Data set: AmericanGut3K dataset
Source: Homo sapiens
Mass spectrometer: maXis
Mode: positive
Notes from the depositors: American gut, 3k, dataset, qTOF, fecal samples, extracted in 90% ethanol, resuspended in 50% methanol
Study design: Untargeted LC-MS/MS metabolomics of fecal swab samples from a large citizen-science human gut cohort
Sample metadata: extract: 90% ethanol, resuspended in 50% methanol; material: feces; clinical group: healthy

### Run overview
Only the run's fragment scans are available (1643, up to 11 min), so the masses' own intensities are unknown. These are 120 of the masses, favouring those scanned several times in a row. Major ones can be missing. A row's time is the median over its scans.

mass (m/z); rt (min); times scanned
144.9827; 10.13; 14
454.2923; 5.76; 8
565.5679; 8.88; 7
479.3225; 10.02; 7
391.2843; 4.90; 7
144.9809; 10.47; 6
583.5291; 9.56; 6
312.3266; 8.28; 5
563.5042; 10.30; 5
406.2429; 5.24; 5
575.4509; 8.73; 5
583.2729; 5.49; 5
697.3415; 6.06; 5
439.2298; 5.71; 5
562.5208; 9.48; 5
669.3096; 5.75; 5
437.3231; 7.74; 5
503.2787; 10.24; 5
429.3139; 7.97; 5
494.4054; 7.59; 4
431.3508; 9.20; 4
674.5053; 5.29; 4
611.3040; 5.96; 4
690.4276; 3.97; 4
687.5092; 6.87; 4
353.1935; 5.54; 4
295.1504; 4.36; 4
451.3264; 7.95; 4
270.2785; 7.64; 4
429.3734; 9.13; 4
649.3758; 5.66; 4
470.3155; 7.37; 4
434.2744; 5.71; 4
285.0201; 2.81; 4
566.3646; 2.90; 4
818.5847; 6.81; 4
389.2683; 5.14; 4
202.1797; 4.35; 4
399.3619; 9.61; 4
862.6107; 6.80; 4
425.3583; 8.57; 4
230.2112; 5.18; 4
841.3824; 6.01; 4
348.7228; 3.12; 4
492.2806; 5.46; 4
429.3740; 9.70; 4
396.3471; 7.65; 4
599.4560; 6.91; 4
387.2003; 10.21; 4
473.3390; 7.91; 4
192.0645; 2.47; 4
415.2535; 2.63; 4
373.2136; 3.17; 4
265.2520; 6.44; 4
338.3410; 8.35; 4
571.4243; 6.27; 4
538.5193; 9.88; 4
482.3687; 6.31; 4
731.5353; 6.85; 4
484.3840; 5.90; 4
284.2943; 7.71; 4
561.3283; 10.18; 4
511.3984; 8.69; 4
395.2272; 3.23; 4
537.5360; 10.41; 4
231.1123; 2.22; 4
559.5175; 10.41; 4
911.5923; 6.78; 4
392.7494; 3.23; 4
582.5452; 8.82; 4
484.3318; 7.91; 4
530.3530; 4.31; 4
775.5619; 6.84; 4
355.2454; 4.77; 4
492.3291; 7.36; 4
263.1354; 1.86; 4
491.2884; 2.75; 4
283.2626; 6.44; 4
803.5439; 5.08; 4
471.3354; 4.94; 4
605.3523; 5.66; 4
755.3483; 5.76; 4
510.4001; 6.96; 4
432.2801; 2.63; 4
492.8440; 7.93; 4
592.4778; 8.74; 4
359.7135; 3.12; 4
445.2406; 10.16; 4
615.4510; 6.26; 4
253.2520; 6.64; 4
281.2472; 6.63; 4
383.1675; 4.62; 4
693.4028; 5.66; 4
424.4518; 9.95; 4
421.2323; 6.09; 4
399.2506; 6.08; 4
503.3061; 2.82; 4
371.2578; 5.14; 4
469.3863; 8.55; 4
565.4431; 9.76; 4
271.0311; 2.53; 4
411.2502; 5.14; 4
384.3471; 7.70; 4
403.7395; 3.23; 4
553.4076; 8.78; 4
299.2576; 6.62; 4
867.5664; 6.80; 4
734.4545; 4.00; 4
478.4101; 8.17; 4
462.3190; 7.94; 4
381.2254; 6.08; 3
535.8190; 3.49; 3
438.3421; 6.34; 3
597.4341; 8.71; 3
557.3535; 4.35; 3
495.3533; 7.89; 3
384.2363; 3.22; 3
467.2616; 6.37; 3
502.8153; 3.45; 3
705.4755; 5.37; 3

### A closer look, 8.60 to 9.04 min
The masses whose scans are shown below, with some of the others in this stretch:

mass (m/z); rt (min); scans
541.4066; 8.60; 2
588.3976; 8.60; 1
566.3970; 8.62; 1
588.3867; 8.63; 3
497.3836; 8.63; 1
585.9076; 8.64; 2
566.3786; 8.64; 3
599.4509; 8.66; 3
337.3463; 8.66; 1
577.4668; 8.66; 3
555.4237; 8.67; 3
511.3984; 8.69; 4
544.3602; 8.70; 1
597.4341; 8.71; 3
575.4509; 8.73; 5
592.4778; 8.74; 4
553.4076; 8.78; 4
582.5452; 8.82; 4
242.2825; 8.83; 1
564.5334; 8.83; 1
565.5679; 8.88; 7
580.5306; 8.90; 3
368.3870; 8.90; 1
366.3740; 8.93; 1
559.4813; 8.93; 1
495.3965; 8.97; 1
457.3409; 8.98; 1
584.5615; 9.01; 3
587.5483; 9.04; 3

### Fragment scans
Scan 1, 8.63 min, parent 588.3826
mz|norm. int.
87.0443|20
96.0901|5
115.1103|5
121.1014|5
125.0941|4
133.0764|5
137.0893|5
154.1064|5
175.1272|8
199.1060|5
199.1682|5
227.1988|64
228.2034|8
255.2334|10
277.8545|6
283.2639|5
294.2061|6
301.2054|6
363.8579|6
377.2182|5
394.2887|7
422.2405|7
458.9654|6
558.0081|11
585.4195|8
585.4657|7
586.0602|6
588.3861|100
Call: Low-mass fragments fit 121.1014 C9H13+, 87.0443 C4H7O2+.

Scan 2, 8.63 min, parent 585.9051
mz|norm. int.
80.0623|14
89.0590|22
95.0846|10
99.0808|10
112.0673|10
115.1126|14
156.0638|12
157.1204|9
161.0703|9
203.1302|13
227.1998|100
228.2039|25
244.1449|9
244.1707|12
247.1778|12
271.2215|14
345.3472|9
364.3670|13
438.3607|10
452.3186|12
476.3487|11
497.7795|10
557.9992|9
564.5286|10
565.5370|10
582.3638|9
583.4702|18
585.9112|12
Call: Low-mass fragments fit 99.0808 C6H11O+, 95.0846 C7H11+, 89.0590 C4H9O2+.

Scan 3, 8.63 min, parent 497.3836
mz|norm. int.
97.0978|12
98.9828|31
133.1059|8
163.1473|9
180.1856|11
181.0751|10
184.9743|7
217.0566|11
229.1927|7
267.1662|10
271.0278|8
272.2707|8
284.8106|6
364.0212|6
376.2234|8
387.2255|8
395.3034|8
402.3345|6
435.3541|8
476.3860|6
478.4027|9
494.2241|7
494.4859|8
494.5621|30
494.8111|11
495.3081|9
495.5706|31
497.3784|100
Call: Low-mass fragments fit 163.1473 C12H19+.

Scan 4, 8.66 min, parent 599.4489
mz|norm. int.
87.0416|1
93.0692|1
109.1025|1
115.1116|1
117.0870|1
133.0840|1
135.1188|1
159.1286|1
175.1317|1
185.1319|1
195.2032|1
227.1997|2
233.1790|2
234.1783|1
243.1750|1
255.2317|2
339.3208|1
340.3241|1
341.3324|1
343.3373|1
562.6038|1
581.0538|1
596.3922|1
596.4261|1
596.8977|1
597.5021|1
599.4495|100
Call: Ion formula probably C34H63O8+. A better scan would help confirm this.

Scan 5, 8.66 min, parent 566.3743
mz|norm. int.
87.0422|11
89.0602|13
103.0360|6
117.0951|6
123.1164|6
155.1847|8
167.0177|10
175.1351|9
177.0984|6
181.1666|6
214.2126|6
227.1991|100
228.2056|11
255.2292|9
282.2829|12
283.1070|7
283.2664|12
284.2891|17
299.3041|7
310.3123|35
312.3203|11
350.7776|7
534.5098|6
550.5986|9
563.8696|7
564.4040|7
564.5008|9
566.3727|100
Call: Low-mass fragments fit 123.1164 C9H15+, 89.0602 C4H9O2+.

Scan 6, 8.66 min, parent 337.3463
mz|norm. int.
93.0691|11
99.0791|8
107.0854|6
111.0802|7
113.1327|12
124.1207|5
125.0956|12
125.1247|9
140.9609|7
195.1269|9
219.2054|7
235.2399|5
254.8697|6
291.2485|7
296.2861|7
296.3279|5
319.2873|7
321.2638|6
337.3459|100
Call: Ion formula probably C23H45O+. A better scan would help confirm this.

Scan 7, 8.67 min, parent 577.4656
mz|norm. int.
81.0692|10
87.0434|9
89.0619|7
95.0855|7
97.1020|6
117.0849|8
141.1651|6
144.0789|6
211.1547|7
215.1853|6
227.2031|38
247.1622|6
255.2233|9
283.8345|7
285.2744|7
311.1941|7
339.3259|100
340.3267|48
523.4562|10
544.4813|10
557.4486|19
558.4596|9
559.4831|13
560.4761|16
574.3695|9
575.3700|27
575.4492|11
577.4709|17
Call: Ion formula probably C32H65O8+. A better scan would help confirm this. Some main peaks are unassigned, so the spectrum may be mixed.

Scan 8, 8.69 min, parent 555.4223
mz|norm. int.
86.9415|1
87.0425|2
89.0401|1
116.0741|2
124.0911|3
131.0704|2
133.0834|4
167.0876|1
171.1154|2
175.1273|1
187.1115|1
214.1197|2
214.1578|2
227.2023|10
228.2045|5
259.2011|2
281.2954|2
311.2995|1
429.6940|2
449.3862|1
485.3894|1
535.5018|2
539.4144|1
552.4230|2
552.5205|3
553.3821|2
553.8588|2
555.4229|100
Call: The ion is C30H60NaO7+. A better scan would help confirm this.

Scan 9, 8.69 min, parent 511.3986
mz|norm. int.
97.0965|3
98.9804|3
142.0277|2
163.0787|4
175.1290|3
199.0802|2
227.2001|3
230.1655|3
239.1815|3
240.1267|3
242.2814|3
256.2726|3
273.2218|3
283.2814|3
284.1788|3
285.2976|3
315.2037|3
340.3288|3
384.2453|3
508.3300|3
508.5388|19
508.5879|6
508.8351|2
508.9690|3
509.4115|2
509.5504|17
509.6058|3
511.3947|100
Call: Ion formula probably C28H56NaO6+. A better scan would help confirm this.

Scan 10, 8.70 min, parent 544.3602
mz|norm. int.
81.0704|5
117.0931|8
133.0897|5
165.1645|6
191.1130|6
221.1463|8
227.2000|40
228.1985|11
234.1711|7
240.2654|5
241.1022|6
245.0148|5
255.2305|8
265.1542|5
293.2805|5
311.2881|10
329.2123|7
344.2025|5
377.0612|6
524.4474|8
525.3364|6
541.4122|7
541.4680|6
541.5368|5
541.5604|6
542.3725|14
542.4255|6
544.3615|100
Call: Low-mass fragments fit 81.0704 C6H9+.

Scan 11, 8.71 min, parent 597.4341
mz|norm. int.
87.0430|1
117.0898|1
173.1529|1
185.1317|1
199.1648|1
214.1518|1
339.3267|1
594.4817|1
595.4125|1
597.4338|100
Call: Ion formula probably C32H62NaO8+. Another ion of the same compound would help confirm this.

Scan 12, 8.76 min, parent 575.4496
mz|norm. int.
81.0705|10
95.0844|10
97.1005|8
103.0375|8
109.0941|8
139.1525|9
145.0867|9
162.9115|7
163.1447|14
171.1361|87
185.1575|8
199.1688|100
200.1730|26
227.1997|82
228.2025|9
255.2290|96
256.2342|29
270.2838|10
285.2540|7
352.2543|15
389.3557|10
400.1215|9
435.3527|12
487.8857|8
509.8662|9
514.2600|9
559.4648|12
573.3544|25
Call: The ion is C32H63O8+. A better scan would help confirm this. Some main peaks are unassigned, so the spectrum may be mixed.

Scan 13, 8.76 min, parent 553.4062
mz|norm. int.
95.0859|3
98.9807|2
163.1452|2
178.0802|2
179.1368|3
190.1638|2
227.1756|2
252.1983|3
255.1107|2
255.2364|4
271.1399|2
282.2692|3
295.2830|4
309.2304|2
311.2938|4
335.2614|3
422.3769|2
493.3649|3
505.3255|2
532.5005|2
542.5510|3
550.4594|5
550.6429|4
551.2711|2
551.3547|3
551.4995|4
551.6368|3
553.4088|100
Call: Ion formula probably C30H58NaO7+. Another ion of the same compound would help confirm this.

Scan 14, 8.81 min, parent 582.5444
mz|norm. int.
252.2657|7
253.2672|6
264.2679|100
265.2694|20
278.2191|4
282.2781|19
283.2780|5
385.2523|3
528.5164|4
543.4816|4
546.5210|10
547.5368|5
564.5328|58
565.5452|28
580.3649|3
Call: A weak lead: Cer 36:1;O3, C36H71NO4, [M+H]+. A better scan would help confirm this.
Peaks: 264.2679: C18H34N+; 282.2781: C18H36NO+; 546.5210: C36H68NO2+ (loss of 2 H2O); 564.5328: C36H70NO3+ (loss of H2O)

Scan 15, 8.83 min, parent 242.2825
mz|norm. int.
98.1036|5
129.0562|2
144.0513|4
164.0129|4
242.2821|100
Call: Ion formula probably C16H36N+. A better scan would help confirm this.

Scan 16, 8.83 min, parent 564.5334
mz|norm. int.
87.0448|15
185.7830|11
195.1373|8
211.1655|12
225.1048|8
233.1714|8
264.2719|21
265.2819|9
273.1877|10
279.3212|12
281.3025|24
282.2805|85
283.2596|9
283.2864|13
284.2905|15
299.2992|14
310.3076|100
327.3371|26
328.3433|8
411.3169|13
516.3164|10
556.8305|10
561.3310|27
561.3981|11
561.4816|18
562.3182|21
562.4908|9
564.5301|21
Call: Ion formula probably C36H70NO3+.

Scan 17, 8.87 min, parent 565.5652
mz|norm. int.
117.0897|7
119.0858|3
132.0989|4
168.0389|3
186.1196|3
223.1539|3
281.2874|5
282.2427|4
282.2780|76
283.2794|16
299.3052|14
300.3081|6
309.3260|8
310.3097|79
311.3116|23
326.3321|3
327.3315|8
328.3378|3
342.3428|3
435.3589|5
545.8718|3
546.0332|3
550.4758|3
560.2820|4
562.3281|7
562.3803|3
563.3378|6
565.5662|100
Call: Likely N-[2-(hexadecanoylamino)ethyl]octadecanamide, CCCCCCCCCCCCCCCCCC(=O)NCCNC(=O)CCCCCCCCCCCCCCC or a close isomer (C36H72N2O2, [M+H]+). Likely class: Fatty Acyls. A better scan would help confirm this.
Peaks: 117.0897: C6H13O2+; 119.0858: C9H11+; 282.2427: C17H32NO2+; 282.2780: C18H36NO+; 299.3052: C18H39N2O+; 309.3260: C20H41N2+; 310.3097: C20H40NO+; 565.5662: C36H73N2O2+ precursor

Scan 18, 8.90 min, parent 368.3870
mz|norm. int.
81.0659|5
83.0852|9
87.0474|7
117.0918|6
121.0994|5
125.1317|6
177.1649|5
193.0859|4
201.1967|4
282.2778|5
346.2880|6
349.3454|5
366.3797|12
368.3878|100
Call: Ion formula probably C24H50NO+. A better scan would help confirm this.

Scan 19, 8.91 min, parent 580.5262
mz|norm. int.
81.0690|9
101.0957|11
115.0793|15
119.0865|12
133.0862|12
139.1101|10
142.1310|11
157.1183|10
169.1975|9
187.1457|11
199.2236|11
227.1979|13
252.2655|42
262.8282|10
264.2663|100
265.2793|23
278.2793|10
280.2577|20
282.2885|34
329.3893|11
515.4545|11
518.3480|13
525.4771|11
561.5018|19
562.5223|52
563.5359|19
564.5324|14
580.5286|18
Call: The ion is C36H70NO4+. A better scan would help confirm this. Some main peaks are unassigned, so the spectrum may be mixed.

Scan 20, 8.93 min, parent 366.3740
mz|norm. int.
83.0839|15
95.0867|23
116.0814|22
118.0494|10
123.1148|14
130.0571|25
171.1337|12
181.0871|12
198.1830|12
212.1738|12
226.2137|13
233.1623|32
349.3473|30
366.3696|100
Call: The ion is C24H48NO+. A better scan would help confirm this.

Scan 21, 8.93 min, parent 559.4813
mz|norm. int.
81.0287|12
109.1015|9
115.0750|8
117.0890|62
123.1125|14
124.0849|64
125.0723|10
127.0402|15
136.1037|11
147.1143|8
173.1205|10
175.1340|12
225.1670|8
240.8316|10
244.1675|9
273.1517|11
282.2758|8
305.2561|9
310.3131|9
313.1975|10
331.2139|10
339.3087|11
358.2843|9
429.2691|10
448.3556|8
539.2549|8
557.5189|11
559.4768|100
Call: Low-mass fragments fit 109.1015 C8H13+.

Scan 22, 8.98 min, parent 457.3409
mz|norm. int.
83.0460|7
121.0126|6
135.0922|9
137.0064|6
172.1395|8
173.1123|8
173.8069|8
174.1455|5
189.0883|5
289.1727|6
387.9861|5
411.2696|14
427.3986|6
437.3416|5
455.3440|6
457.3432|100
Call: Ion formula probably C28H45N2O3+. A better scan would help confirm this.

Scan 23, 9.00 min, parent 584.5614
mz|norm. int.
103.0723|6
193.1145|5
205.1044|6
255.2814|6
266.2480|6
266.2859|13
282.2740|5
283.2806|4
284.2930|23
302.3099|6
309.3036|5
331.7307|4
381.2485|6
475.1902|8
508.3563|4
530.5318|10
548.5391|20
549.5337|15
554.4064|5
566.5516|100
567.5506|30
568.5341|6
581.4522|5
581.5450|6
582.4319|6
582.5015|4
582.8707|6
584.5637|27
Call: A weak lead: Cer 36:0;O3, C36H73NO4, [M+H]+. A better scan would help confirm this.
Peaks: 266.2480: C17H32NO+; 284.2930: C18H38NO+; 548.5391: C36H70NO2+ (loss of 2 H2O); 566.5516: C36H72NO3+ (loss of H2O); 584.5637: C36H74NO4+ precursor

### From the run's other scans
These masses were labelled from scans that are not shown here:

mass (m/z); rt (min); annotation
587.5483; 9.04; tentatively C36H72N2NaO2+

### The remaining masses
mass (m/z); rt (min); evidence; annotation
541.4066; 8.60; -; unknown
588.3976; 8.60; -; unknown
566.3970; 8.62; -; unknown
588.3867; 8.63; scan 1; unknown
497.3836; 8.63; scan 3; unknown
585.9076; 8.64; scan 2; unknown
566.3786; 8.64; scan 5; unknown
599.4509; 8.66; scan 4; tentatively C34H63O8+
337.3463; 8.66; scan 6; tentatively C23H45O+
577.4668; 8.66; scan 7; tentatively C32H65O8+ (the spectrum may be mixed)
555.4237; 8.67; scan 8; probably C30H60NaO7+
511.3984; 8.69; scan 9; tentatively C28H56NaO6+
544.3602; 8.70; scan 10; unknown
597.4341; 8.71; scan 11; tentatively C32H62NaO8+
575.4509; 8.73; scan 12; probably C32H63O8+ (the spectrum may be mixed)
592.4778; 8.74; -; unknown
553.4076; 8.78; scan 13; tentatively C30H58NaO7+
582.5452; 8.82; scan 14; tentatively Cer 36:1;O3, C36H71NO4 [M+H]+
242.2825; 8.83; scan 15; tentatively C16H36N+
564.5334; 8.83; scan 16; tentatively C36H70NO3+
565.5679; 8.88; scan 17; likely N-[2-(hexadecanoylamino)ethyl]octadecanamide or an isomer, C36H72N2O2 [M+H]+, usually a lab contaminant
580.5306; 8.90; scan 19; probably C36H70NO4+ (the spectrum may be mixed)
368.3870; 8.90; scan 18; tentatively C24H50NO+
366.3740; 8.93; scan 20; probably C24H48NO+
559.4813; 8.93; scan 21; unknown
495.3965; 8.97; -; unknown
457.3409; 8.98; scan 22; tentatively C28H45N2O3+
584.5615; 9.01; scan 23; tentatively Cer 36:0;O3, C36H73NO4 [M+H]+